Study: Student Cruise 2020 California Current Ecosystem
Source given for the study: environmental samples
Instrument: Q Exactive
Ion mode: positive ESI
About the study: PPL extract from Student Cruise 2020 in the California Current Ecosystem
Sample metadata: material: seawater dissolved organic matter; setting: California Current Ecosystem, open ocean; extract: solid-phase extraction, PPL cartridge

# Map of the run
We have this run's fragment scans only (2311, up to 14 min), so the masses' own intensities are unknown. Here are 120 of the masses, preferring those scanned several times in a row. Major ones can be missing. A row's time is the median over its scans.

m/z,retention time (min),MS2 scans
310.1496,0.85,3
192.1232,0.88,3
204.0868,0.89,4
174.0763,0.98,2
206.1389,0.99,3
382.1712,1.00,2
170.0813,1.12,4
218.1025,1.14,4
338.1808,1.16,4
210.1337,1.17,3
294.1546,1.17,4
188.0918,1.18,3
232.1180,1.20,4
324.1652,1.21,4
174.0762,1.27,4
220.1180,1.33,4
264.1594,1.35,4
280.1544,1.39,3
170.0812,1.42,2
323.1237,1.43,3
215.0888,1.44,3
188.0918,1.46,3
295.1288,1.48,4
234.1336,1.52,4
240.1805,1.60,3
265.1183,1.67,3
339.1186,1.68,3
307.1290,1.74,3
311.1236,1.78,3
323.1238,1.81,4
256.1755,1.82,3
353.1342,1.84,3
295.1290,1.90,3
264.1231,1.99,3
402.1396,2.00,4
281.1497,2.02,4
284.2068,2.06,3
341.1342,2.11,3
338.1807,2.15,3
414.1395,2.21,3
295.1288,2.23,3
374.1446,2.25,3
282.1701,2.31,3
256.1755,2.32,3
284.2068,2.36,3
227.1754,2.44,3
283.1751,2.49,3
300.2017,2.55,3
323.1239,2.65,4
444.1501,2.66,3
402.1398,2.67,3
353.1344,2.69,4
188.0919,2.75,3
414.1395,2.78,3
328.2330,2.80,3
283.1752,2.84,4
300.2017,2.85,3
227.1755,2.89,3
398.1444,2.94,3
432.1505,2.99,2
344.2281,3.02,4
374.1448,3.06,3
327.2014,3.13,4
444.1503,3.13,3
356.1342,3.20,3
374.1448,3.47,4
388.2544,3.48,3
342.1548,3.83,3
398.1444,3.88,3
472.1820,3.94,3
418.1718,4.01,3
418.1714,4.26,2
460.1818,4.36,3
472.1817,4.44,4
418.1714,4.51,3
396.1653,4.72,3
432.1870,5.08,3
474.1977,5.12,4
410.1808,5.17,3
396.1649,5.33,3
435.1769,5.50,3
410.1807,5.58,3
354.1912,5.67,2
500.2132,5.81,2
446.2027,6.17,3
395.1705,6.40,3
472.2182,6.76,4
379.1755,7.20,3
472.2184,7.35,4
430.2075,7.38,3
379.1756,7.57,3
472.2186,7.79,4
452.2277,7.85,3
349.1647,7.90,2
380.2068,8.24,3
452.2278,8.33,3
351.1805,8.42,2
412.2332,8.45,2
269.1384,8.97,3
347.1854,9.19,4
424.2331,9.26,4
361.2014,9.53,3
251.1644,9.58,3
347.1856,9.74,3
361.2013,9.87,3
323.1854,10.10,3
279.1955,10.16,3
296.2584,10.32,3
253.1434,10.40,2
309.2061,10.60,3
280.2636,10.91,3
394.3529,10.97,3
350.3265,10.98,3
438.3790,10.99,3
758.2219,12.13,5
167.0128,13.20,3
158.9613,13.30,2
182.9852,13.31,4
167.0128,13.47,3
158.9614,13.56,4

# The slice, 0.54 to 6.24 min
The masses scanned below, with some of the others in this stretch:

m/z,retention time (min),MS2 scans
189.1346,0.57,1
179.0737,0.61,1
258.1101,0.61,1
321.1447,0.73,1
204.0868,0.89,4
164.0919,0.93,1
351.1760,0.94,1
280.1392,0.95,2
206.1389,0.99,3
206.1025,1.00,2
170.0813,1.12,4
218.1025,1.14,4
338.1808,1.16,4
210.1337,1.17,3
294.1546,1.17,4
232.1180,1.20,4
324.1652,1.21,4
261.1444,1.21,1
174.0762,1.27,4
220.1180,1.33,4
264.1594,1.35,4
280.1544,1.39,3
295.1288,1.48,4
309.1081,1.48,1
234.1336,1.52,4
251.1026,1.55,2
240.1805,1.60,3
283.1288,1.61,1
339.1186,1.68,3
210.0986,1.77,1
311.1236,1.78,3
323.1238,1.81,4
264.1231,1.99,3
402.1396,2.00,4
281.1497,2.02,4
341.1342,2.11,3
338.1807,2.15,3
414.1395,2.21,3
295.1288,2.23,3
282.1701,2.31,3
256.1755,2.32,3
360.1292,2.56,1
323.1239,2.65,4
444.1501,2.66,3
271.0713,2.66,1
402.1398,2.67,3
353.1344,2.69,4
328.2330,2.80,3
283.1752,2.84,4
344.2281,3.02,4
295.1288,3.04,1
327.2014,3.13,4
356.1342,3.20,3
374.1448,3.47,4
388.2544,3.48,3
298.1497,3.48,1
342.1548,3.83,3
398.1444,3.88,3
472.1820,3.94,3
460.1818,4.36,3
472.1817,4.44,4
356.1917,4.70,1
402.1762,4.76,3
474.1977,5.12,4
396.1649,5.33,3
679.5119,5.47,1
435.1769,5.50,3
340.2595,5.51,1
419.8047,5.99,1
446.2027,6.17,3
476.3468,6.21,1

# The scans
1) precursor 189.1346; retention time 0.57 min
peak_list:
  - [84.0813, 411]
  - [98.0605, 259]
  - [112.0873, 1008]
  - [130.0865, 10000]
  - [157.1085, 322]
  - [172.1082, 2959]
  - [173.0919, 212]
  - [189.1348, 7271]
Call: Ion C7H17N4O2+, likely [M+H]+ of C7H16N4O2; structure open. (p = 0.97). Likely class: Carboxylic acids and derivatives.
Candidates for C7H16N4O2 [M+H]+, with the chance of each: Arginine methyl ester, COC(=O)C(N)CCCN=C(N)N: 29%; none of these: 71%
Assigned peaks: 189.1348: C7H17N4O2+ precursor; 172.1082: C7H14N3O2+ loss of NH3; 130.0865: C6H12NO2+ loss of CH5N3; 112.0873: C5H10N3+ loss of C2H7NO2; 84.0813: C5H10N+ loss of C2H7N3O2

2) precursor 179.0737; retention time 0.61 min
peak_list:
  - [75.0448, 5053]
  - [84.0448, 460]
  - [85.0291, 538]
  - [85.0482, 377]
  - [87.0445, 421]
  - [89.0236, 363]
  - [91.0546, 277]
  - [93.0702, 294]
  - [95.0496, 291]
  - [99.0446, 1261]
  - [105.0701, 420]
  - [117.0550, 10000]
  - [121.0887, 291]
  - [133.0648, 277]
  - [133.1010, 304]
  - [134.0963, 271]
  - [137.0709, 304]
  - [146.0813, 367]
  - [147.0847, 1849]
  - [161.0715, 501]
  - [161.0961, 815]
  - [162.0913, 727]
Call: Ion C7H15O3S+, likely [M]+ of C7H15O3S; structure open. (p = 0.82).
Candidates for C7H15O3S [M]+, with the chance of each: (4-carboxy-3-hydroxybutyl)-dimethylsulfanium, C[S+](C)CCC(O)CC(=O)O: 40%; COC(=O)C(O)CC[S+](C)C (in silico): 3%; none of these: 57%
Assigned peaks: 117.0550: C5H9O3+ loss of C2H6S; 99.0446: C5H7O2+; 87.0445: C4H7O2+ loss of C3H8OS; 85.0291: C4H5O2+; 75.0448: C3H7O2+ loss of C4H8OS

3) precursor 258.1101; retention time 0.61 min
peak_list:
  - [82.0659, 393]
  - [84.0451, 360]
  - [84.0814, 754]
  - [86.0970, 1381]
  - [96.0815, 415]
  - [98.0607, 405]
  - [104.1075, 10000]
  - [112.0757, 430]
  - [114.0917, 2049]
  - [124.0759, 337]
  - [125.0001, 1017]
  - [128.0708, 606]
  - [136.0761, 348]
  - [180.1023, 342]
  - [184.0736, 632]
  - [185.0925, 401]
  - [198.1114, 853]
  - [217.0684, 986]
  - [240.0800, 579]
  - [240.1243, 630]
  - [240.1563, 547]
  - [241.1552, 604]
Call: Composition C8H21NO6P+; not identified further. (p = 1.00).
Assigned peaks: 184.0736: C5H15NO4P+ loss of C3H6O2; 128.0708: C6H10NO2+; 125.0001: C2H6O4P+ loss of C6H15NO2; 114.0917: C6H12NO+; 112.0757: C6H10NO+; 104.1075: C5H14NO+ loss of C3H7O5P; 98.0607: C5H8NO+; 96.0815: C6H10N+; 86.0970: C5H12N+ loss of C3H9O6P; 84.0814: C5H10N+

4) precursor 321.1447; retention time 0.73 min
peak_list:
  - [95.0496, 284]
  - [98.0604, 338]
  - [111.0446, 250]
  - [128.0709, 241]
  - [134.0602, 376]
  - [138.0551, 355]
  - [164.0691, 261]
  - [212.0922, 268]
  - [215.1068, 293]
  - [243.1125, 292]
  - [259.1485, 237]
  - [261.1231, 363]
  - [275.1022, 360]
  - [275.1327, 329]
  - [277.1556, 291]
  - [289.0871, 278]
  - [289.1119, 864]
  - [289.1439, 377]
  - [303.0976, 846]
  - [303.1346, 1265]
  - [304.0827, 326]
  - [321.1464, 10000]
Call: Tentative composition C16H21N2O5+. (p = 0.77).
Assigned peaks: 321.1464: C16H21N2O5+ precursor; 303.1346: C16H19N2O4+ loss of H2O; 277.1556: C15H21N2O3+ loss of CO2; 215.1068: C14H15O2+ loss of C2H6N2O3; 212.0922: C10H14NO4+ loss of C6H7NO; 138.0551: C7H8NO2+ loss of C9H13NO3; 134.0602: C8H8NO+ loss of C8H13NO4; 128.0709: C6H10NO2+ loss of C10H11NO3; 111.0446: C6H7O2+; 98.0604: C5H8NO+; 95.0496: C6H7O+

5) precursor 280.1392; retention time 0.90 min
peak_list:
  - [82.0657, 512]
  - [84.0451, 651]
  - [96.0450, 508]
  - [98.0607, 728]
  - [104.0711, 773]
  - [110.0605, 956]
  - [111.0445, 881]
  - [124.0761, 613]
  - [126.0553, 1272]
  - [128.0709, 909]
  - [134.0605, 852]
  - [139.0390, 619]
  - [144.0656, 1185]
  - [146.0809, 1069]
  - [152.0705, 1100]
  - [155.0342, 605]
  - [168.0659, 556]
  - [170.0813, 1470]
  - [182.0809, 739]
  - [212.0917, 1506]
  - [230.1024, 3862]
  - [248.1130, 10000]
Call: Composition C11H22NO7+; not identified further. (p = 1.00). Likely class: Organooxygen compounds.
Assigned peaks: 248.1130: C10H18NO6+ loss of CH4O; 230.1024: C10H16NO5+; 212.0917: C10H14NO4+; 182.0809: C9H12NO3+; 170.0813: C8H12NO3+; 168.0659: C8H10NO3+; 152.0705: C8H10NO2+; 146.0809: C6H12NO3+ loss of C5H10O4; 144.0656: C6H10NO3+ loss of C5H12O4; 139.0390: C7H7O3+; 134.0605: C8H8NO+; 128.0709: C6H10NO2+ loss of C5H12O5; 126.0553: C6H8NO2+; 124.0761: C7H10NO+; 111.0445: C6H7O2+; 110.0605: C6H8NO+; 104.0711: C4H10NO2+ loss of C7H12O5; 98.0607: C5H8NO+ loss of C6H14O6; 96.0450: C5H6NO+; 84.0451: C4H6NO+ loss of C7H16O6; 82.0657: C5H8N+ loss of C6H14O7

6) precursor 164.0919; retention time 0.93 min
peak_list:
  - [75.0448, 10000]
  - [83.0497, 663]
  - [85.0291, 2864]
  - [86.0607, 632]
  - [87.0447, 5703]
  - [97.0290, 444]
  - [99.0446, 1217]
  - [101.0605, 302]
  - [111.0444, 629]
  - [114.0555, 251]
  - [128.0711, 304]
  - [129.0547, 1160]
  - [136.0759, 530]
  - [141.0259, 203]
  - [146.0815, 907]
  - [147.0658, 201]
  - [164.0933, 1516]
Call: Composition C6H14NO4+; not identified further. (p = 1.00). Likely class: Organooxygen compounds.
Assigned peaks: 164.0933: C6H14NO4+ precursor; 146.0815: C6H12NO3+ loss of H2O; 129.0547: C6H9O3+ loss of H2O + NH3; 111.0444: C6H7O2+ loss of 2 H2O + NH3; 99.0446: C5H7O2+; 97.0290: C5H5O2+; 87.0447: C4H7O2+ loss of C2H7NO2; 86.0607: C4H8NO+ loss of C2H6O3; 85.0291: C4H5O2+; 83.0497: C5H7O+; 75.0448: C3H7O2+ loss of C3H7NO2

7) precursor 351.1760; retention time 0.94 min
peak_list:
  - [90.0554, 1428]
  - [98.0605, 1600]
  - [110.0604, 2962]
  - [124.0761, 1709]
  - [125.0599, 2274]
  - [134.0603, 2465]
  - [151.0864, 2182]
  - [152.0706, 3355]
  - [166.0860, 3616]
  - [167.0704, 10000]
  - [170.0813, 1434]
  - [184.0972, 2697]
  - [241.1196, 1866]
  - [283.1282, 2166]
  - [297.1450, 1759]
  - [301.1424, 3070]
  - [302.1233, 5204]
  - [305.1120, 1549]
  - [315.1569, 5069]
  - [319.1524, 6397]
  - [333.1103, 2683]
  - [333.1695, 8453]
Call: Composition C14H27N2O8+; not identified further. This ion alone may not settle the call. (p = 0.94).
Assigned peaks: 315.1569: C14H23N2O6+ loss of 2 H2O; 305.1120: C12H19NO8+•; 297.1450: C14H21N2O5+ loss of 3 H2O; 241.1196: C11H17N2O4+; 184.0972: C9H14NO3+ loss of C5H13NO5; 170.0813: C8H12NO3+ loss of C6H15NO5; 167.0704: C9H11O3+; 166.0860: C9H12NO2+; 152.0706: C8H10NO2+; 151.0864: C8H11N2O+; 134.0603: C8H8NO+; 125.0599: C7H9O2+; 124.0761: C7H10NO+; 110.0604: C6H8NO+; 98.0605: C5H8NO+; 90.0554: C3H8NO2+

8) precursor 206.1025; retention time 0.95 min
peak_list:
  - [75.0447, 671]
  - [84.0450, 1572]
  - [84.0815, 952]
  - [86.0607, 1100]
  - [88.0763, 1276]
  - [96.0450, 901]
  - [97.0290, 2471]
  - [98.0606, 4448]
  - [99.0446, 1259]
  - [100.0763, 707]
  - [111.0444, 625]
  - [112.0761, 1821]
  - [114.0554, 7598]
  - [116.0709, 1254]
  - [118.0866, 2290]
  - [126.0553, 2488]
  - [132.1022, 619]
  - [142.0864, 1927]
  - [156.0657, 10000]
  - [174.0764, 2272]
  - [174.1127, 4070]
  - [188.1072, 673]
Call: Composition C8H16NO5+; not identified further. (p = 1.00).
Assigned peaks: 174.0764: C7H12NO4+ loss of CH4O; 156.0657: C7H10NO3+; 142.0864: C7H12NO2+ loss of CH2O2 + H2O; 132.1022: C6H14NO2+ loss of C2H2O3; 126.0553: C6H8NO2+; 118.0866: C5H12NO2+ loss of C3H4O3; 116.0709: C5H10NO2+ loss of C3H6O3; 114.0554: C5H8NO2+ loss of C3H8O3; 112.0761: C6H10NO+ loss of C2H6O4; 111.0444: C6H7O2+; 100.0763: C5H10NO+ loss of C3H6O4; 99.0446: C5H7O2+ loss of C3H9NO3; 98.0606: C5H8NO+ loss of C3H8O4; 97.0290: C5H5O2+; 96.0450: C5H6NO+; 88.0763: C4H10NO+ loss of C4H6O4; 86.0607: C4H8NO+ loss of C4H8O4; 84.0815: C5H10N+ loss of C3H6O5; 84.0450: C4H6NO+ loss of C4H10O4; 75.0447: C3H7O2+ loss of C5H9NO3

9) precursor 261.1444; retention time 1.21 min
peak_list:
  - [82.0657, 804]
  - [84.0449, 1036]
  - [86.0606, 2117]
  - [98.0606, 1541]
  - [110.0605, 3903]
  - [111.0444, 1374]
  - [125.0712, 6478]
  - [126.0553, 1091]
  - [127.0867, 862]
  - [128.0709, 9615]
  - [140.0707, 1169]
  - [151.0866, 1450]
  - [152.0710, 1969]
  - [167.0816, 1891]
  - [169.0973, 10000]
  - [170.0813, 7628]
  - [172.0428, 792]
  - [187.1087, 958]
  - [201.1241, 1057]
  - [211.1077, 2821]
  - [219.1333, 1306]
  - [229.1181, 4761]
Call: Ion C11H21N2O5+, likely [M+H]+ of C11H20N2O5; structure open. (p = 0.98).
Assigned peaks: 229.1181: C10H17N2O4+ loss of CH4O; 211.1077: C10H15N2O3+; 201.1241: C9H17N2O3+ loss of C2H4O2; 187.1087: C8H15N2O3+ loss of C3H6O2; 170.0813: C8H12NO3+ loss of C3H9NO2; 169.0973: C8H13N2O2+ loss of C3H8O3; 167.0816: C8H11N2O2+; 152.0710: C8H10NO2+; 151.0866: C8H11N2O+; 140.0707: C7H10NO2+ loss of C4H11NO3; 128.0709: C6H10NO2+ loss of C5H11NO3; 127.0867: C6H11N2O+ loss of C5H10O4; 126.0553: C6H8NO2+ loss of C5H13NO3; 125.0712: C6H9N2O+ loss of C5H12O4; 111.0444: C6H7O2+ loss of C5H14N2O3; 110.0605: C6H8NO+ loss of C5H13NO4; 98.0606: C5H8NO+ loss of C6H13NO4; 86.0606: C4H8NO+ loss of C7H13NO4; 84.0449: C4H6NO+ loss of C7H15NO4; 82.0657: C5H8N+ loss of C6H13NO5

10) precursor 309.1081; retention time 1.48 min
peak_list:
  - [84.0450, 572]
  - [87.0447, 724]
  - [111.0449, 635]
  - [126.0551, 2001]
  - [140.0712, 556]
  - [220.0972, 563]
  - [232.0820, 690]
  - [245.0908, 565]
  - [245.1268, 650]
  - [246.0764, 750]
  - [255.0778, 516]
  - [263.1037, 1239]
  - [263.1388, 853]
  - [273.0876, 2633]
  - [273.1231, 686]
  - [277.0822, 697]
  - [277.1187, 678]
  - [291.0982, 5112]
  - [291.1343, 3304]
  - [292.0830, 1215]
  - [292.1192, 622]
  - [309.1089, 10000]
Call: Ion C14H17N2O6+, likely [M+H]+ of C14H16N2O6; structure open. (p = 0.80).
Assigned peaks: 309.1089: C14H17N2O6+ precursor; 292.0830: C14H14NO6+ loss of NH3; 291.0982: C14H15N2O5+ loss of H2O; 277.0822: C13H13N2O5+ loss of CH4O; 273.0876: C14H13N2O4+ loss of 2 H2O; 263.1037: C13H15N2O4+ loss of CH2O2; 255.0778: C14H11N2O3+ loss of 3 H2O; 246.0764: C13H12NO4+ loss of CH5NO2; 245.0908: C10H15NO6+•; 232.0820: C9H14NO6+ loss of C5H3N; 220.0972: C12H14NO3+ loss of C2H3NO3; 140.0712: C7H10NO2+ loss of C7H7NO4; 126.0551: C6H8NO2+ loss of C8H9NO4; 111.0449: C6H7O2+ loss of C8H10N2O4; 87.0447: C4H7O2+; 84.0450: C4H6NO+

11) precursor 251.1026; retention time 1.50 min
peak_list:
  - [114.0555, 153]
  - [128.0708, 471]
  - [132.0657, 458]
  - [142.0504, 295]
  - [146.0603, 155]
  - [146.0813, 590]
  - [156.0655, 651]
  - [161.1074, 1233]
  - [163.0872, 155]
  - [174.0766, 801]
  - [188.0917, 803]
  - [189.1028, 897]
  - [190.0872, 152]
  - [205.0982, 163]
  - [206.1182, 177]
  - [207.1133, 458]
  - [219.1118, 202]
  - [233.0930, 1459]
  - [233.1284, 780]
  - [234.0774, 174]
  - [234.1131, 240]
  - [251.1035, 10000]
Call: Composition C12H15N2O4+; not identified further. (p = 0.99).
Assigned peaks: 251.1035: C12H15N2O4+ precursor; 234.0774: C12H12NO4+ loss of NH3; 233.0930: C12H13N2O3+ loss of H2O; 207.1133: C11H15N2O2+ loss of CO2; 205.0982: C11H13N2O2+ loss of CH2O2; 190.0872: C11H12NO2+ loss of CH3NO2; 189.1028: C11H13N2O+ loss of CH2O3; 174.0766: C7H12NO4+ loss of C5H3N; 163.0872: C9H11N2O+ loss of C3H4O3; 161.1074: C10H13N2+ loss of C2H2O4; 156.0655: C7H10NO3+ loss of C5H5NO; 146.0813: C6H12NO3+ loss of C6H3NO; 146.0603: C9H8NO+ loss of C3H7NO3; 142.0504: C6H8NO3+ loss of C6H7NO; 132.0657: C5H10NO3+ loss of C7H5NO; 128.0708: C6H10NO2+ loss of C6H5NO2; 114.0555: C5H8NO2+ loss of C7H7NO2

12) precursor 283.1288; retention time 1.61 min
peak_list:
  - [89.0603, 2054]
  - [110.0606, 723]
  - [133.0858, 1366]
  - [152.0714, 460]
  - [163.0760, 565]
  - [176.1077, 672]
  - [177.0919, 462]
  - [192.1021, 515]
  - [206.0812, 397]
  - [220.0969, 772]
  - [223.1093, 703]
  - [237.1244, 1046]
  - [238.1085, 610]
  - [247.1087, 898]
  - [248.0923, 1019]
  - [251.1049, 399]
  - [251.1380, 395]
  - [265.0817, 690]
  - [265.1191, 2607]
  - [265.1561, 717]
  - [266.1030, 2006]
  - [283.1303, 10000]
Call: Composition C13H19N2O5+; not identified further. (p = 0.99).
Assigned peaks: 283.1303: C13H19N2O5+ precursor; 266.1030: C13H16NO5+ loss of NH3; 265.1191: C13H17N2O4+ loss of H2O; 248.0923: C13H14NO4+ loss of H2O + NH3; 247.1087: C13H15N2O3+ loss of 2 H2O; 238.1085: C12H16NO4+ loss of CH3NO; 237.1244: C12H17N2O3+ loss of CH2O2; 223.1093: C11H15N2O3+ loss of C2H4O2; 220.0969: C12H14NO3+ loss of CH5NO2; 206.0812: C11H12NO3+ loss of C2H7NO2; 192.1021: C11H14NO2+ loss of C2H5NO3; 177.0919: C11H13O2+ loss of C2H6N2O3; 176.1077: C11H14NO+ loss of C2H5NO4; 163.0760: C10H11O2+ loss of C3H8N2O3; 152.0714: C8H10NO2+ loss of C5H9NO3; 133.0858: C6H13O3+ loss of C7H6N2O2; 110.0606: C6H8NO+ loss of C7H11NO4; 89.0603: C4H9O2+ loss of C9H10N2O3

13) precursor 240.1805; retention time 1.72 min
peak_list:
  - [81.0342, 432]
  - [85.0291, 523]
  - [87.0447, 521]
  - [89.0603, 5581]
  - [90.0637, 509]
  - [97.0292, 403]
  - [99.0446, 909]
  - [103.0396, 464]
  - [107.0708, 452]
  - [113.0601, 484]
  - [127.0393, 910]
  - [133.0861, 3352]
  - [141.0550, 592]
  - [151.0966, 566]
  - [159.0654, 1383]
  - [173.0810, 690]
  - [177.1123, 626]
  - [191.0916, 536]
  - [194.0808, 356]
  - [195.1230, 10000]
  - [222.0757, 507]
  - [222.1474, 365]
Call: Ion C10H26NO5+, likely [M+NH4]+ of C10H22O5; structure open. (p = 0.90). Likely class: Organooxygen compounds.
Candidates for C10H22O5 [M+NH4]+, with the chance of each: 3,6,9,12-Tetraoxatetradecan-1-ol, CCOCCOCCOCCOCCO: 43%; none of these: 57%
Assigned peaks: 195.1230: C8H19O5+ loss of C2H7N; 177.1123: C8H17O4+; 151.0966: C6H15O4+ loss of C4H11NO; 113.0601: C6H9O2+; 107.0708: C4H11O3+ loss of C6H15NO2; 103.0396: C4H7O3+; 99.0446: C5H7O2+; 97.0292: C5H5O2+; 89.0603: C4H9O2+; 87.0447: C4H7O2+; 85.0291: C4H5O2+; 81.0342: C5H5O+

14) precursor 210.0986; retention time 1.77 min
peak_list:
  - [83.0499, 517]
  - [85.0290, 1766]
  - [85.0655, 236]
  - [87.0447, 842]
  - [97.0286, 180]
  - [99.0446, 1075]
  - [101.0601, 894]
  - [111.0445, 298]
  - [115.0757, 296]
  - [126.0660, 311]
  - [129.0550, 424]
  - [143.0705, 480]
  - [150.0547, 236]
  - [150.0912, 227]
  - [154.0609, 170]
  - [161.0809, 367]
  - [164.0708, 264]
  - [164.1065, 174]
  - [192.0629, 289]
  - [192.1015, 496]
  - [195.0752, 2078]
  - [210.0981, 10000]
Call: Ion C8H12N5O2+, likely [M+H]+ of C8H11N5O2; structure open. (p = 0.96).
Assigned peaks: 210.0981: C8H12N5O2+ precursor; 195.0752: C7H9N5O2+•; 164.0708: C7H8N4O+•; 154.0609: C6H8N3O2+ loss of C2H4N2; 150.0912: C7H10N4+•; 126.0660: C5H8N3O+ loss of C3H4N2O; 101.0601: C5H9O2+ loss of C3H3N5; 99.0446: C5H7O2+ loss of C3H5N5; 97.0286: C5H5O2+ loss of C3H7N5; 87.0447: C4H7O2+ loss of C4H5N5; 85.0655: C5H9O+ loss of C3H3N5O; 85.0290: C4H5O2+ loss of C4H7N5; 83.0499: C5H7O+ loss of C3H5N5O

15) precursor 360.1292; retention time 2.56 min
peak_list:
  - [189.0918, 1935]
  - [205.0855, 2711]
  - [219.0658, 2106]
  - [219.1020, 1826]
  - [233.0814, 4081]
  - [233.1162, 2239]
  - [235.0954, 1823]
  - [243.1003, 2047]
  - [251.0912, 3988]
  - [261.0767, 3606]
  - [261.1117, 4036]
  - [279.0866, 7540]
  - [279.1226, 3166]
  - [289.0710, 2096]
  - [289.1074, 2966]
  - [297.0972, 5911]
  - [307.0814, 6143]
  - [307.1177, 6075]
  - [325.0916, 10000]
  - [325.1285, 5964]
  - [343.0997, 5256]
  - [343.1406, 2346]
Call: Ion C15H22NO9+, likely [M+NH4]+ of C15H18O9; structure open. (p = 0.98).
Assigned peaks: 307.0814: C15H15O7+ loss of 2 H2O + NH3; 297.0972: C14H17O7+ loss of CH5NO2; 289.0710: C15H13O6+; 279.0866: C14H15O6+; 261.0767: C14H13O5+; 233.0814: C13H13O4+; 219.1020: C13H15O3+ loss of C2H7NO6; 219.0658: C12H11O4+; 189.0918: C12H13O2+ loss of C3H9NO7

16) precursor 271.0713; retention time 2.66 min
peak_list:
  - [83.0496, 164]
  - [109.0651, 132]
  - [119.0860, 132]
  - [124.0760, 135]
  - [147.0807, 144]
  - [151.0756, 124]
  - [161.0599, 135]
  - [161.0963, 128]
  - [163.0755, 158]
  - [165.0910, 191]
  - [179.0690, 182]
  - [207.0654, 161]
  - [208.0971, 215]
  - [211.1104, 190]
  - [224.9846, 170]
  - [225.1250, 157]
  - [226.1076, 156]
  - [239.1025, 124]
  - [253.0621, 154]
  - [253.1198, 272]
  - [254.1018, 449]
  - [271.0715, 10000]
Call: Neutral losses: H2O to 253.0621. Low-mass fragments fit 119.0860 C9H11+, 83.0496 C5H7O+. No confident formula. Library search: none.

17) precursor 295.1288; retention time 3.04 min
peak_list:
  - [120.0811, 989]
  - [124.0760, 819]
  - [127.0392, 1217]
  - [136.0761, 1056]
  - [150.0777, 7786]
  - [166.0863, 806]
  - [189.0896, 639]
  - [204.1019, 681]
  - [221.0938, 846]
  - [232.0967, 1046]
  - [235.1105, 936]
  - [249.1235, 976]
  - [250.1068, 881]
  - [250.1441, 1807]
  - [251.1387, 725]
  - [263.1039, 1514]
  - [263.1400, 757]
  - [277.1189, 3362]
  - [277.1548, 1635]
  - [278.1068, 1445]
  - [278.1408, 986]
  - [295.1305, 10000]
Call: Composition C14H19N2O5+; not identified further.

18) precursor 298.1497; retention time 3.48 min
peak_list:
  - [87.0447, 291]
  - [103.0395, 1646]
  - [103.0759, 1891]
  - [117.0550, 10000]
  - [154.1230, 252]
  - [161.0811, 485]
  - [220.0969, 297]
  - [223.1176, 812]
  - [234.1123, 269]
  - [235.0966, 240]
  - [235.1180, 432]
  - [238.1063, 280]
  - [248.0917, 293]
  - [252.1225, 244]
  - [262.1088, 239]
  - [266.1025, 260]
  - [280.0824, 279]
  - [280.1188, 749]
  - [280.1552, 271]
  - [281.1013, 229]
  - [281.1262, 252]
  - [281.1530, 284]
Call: Tentatively COC(=O)COCCOCCOCCOCC(=O)O (C11H20O8, [M+NH4]+). (p = 0.55). Likely class: Carboxylic acids and derivatives.
Candidates for C11H20O8 [M+NH4]+, with the chance of each: COC(=O)COCCOCCOCCOCC(=O)O: 55%; none of these: 45%
Assigned peaks: 235.1180: C10H19O6+ loss of CH5NO2; 223.1176: C9H19O6+ loss of C2H5NO2; 161.0811: C7H13O4+ loss of C4H11NO4; 117.0550: C5H9O3+ loss of C6H15NO5; 103.0759: C5H11O2+ loss of C6H13NO6; 103.0395: C4H7O3+ loss of C7H17NO5

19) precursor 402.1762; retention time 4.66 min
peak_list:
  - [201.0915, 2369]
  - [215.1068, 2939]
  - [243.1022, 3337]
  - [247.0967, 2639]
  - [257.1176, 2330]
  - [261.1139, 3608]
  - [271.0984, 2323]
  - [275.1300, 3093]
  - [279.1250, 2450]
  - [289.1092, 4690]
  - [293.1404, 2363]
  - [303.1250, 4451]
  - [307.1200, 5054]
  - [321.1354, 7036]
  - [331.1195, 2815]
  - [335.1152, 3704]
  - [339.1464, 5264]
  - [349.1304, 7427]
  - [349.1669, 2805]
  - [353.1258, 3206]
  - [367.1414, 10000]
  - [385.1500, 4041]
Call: Ion C18H28NO9+, likely [M+NH4]+ of C18H24O9; structure open.

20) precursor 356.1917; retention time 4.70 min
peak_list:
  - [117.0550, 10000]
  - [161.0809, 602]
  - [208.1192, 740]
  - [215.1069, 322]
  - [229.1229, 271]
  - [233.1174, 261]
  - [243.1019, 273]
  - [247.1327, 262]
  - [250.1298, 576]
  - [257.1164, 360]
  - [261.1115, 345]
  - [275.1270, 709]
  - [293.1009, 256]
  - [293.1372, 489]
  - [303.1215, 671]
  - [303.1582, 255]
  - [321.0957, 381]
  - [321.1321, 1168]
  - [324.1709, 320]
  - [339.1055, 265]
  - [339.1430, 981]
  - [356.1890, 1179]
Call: Tentatively COC(=O)COCCOCCOCCOCCOCC(=O)OC or a related isomer (C14H26O9, [M+NH4]+). (p = 0.51).
Candidates for C14H26O9 [M+NH4]+, with the chance of each: COC(=O)COCCOCCOCCOCCOCC(=O)OC: 8%; O=C(O)CCOCCOCCOCCOCCOCCC(=O)O: 5%; none of these: 87%
Assigned peaks: 356.1890: C14H30NO9+ precursor; 250.1298: C10H20NO6+ loss of C4H10O3; 208.1192: C8H18NO5+ loss of C6H12O4; 161.0809: C7H13O4+ loss of C7H17NO5; 117.0550: C5H9O3+

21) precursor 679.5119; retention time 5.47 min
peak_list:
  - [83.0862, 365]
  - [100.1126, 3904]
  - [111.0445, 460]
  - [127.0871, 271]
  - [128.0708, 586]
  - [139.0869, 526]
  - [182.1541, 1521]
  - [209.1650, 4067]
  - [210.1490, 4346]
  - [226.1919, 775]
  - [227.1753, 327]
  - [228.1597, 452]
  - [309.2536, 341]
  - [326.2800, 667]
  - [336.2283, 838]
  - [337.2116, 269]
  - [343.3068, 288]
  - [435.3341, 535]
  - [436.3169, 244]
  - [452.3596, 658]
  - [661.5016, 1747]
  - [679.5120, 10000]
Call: Tentatively O=C1CCCCC(=O)NCCCCCCNC(=O)CCCCC(=O)NCCCCCCNC(=O)CCCCC(=O)NCCCCCCN1 or a related isomer (C36H66N6O6, [M+H]+). (p = 0.51). Likely class: Lactams.
Candidates for C36H66N6O6 [M+H]+, with the chance of each: O=C1CCCCC(=O)NCCCCCCNC(=O)CCCCC(=O)NCCCCCCNC(=O)CCCCC(=O)NCCCCCCN1: 35%; none of these: 65%
Assigned peaks: 679.5120: C36H67N6O6+ precursor; 661.5016: C36H65N6O5+ loss of H2O; 452.3596: C24H46N5O3+; 435.3341: C24H43N4O3+; 343.3068: C18H39N4O2+; 228.1597: C12H22NO3+; 227.1753: C12H23N2O2+; 226.1919: C12H24N3O+; 210.1490: C12H20NO2+; 209.1650: C12H21N2O+; 182.1541: C11H20NO+; 139.0869: C7H11N2O+; 128.0708: C6H10NO2+; 127.0871: C6H11N2O+; 111.0445: C6H7O2+; 100.1126: C6H14N+; 83.0862: C6H11+

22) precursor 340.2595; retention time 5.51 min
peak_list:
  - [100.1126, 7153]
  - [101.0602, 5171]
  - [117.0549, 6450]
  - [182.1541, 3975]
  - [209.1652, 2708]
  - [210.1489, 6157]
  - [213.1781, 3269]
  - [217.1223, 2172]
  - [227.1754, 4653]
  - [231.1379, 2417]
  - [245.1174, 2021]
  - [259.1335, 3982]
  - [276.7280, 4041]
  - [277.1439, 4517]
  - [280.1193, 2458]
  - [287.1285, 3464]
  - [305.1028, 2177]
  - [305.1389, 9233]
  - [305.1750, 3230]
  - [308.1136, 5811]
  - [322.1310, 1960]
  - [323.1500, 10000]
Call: Low-mass fragments fit 117.0549 C5H9O3+, 101.0602 C5H9O2+, 100.1126 C6H14N+. No confident formula. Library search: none.

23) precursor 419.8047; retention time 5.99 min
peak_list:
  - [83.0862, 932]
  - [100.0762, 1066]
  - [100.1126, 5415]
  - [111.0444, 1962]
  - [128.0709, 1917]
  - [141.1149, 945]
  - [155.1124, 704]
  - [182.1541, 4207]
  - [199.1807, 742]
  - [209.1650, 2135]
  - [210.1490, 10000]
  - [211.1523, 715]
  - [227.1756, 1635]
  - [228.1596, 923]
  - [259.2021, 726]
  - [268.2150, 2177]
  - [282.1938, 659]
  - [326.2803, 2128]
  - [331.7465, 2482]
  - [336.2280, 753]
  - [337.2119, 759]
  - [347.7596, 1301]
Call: Low-mass fragments fit 128.0709 C6H10NO2+, 111.0444 C6H7O2+, 100.1126 C6H14N+, 100.0762 C5H10NO+, 83.0862 C6H11+. No confident formula. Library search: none.

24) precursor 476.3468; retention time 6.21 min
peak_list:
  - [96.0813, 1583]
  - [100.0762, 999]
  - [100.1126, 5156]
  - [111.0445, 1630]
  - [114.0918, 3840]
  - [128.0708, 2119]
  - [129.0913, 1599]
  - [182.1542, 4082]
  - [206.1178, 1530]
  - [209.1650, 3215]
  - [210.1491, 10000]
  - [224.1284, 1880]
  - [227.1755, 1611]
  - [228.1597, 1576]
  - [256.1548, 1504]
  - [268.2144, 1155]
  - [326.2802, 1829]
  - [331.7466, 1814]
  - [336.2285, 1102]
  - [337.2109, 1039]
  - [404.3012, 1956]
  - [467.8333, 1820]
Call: Low-mass fragments fit 129.0913 C7H13O2+, 128.0708 C6H10NO2+, 114.0918 C6H12NO+, 111.0445 C6H7O2+, 100.1126 C6H14N+, 100.0762 C5H10NO+, 96.0813 C6H10N+. No confident formula. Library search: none.

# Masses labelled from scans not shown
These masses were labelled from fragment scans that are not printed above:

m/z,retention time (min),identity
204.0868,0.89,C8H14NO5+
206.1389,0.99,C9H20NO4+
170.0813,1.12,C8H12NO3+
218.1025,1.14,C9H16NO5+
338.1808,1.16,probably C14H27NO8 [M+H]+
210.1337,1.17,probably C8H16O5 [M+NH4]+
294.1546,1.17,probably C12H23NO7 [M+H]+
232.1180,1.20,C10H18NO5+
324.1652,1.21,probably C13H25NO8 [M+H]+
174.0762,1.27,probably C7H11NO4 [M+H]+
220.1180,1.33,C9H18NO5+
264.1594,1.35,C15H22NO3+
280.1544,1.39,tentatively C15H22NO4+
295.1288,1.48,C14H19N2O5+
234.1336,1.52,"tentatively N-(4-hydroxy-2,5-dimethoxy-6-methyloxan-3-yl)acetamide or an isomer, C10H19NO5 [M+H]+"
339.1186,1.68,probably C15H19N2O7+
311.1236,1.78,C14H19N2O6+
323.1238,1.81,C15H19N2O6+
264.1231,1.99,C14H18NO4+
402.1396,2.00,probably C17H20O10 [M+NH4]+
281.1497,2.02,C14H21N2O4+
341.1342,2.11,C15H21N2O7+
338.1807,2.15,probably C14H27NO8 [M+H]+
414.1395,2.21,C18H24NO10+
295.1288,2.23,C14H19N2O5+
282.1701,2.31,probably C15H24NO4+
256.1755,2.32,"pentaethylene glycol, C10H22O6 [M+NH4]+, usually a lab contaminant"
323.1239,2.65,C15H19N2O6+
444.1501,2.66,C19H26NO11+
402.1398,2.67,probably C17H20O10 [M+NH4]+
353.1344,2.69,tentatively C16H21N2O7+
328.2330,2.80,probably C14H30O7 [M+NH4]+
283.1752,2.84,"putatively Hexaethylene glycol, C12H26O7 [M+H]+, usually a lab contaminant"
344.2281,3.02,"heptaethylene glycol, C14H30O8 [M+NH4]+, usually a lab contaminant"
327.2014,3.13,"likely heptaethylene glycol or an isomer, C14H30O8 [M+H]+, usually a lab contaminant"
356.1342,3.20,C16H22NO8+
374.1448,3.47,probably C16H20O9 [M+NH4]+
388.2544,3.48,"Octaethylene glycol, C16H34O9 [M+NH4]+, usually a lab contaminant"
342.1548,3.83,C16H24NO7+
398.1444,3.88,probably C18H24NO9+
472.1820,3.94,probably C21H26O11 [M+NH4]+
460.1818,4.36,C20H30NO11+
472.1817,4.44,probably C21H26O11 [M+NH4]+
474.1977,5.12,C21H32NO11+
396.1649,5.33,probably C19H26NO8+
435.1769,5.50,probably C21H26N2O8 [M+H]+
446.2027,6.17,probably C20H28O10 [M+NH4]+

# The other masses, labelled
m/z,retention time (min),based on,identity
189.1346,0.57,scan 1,probably C7H16N4O2 [M+H]+
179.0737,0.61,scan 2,probably C7H15O3S [M]+
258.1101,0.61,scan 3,C8H21NO6P+
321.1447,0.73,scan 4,tentatively C16H21N2O5+
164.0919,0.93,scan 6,C6H14NO4+
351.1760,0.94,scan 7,probably C14H27N2O8+
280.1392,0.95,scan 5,C11H22NO7+
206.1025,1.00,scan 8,C8H16NO5+
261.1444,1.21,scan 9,probably C11H20N2O5 [M+H]+
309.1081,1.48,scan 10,probably C14H16N2O6 [M+H]+
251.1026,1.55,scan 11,C12H15N2O4+
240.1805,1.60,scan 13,probably C10H22O5 [M+NH4]+
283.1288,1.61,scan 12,C13H19N2O5+
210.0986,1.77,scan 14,probably C8H11N5O2 [M+H]+
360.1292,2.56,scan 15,probably C15H18O9 [M+NH4]+
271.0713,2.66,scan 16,no label
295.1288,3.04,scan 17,probably C14H19N2O5+
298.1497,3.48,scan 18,"tentatively COC(=O)COCCOCCOCCOCC(=O)O, C11H20O8 [M+NH4]+, usually a lab contaminant"
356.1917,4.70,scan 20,"tentatively COC(=O)COCCOCCOCCOCCOCC(=O)OC or an isomer, C14H26O9 [M+NH4]+, usually a lab contaminant"
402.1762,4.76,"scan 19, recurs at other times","probably C18H24O9 [M+NH4]+ (perhaps background, or a peak's tail)"
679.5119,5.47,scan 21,"tentatively O=C1CCCCC(=O)NCCCCCCNC(=O)CCCCC(=O)NCCCCCCNC(=O)CCCCC(=O)NCCCCCCN1 or an isomer, C36H66N6O6 [M+H]+, usually a lab contaminant"
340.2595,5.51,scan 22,no label
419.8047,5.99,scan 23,no label
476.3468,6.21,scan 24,no label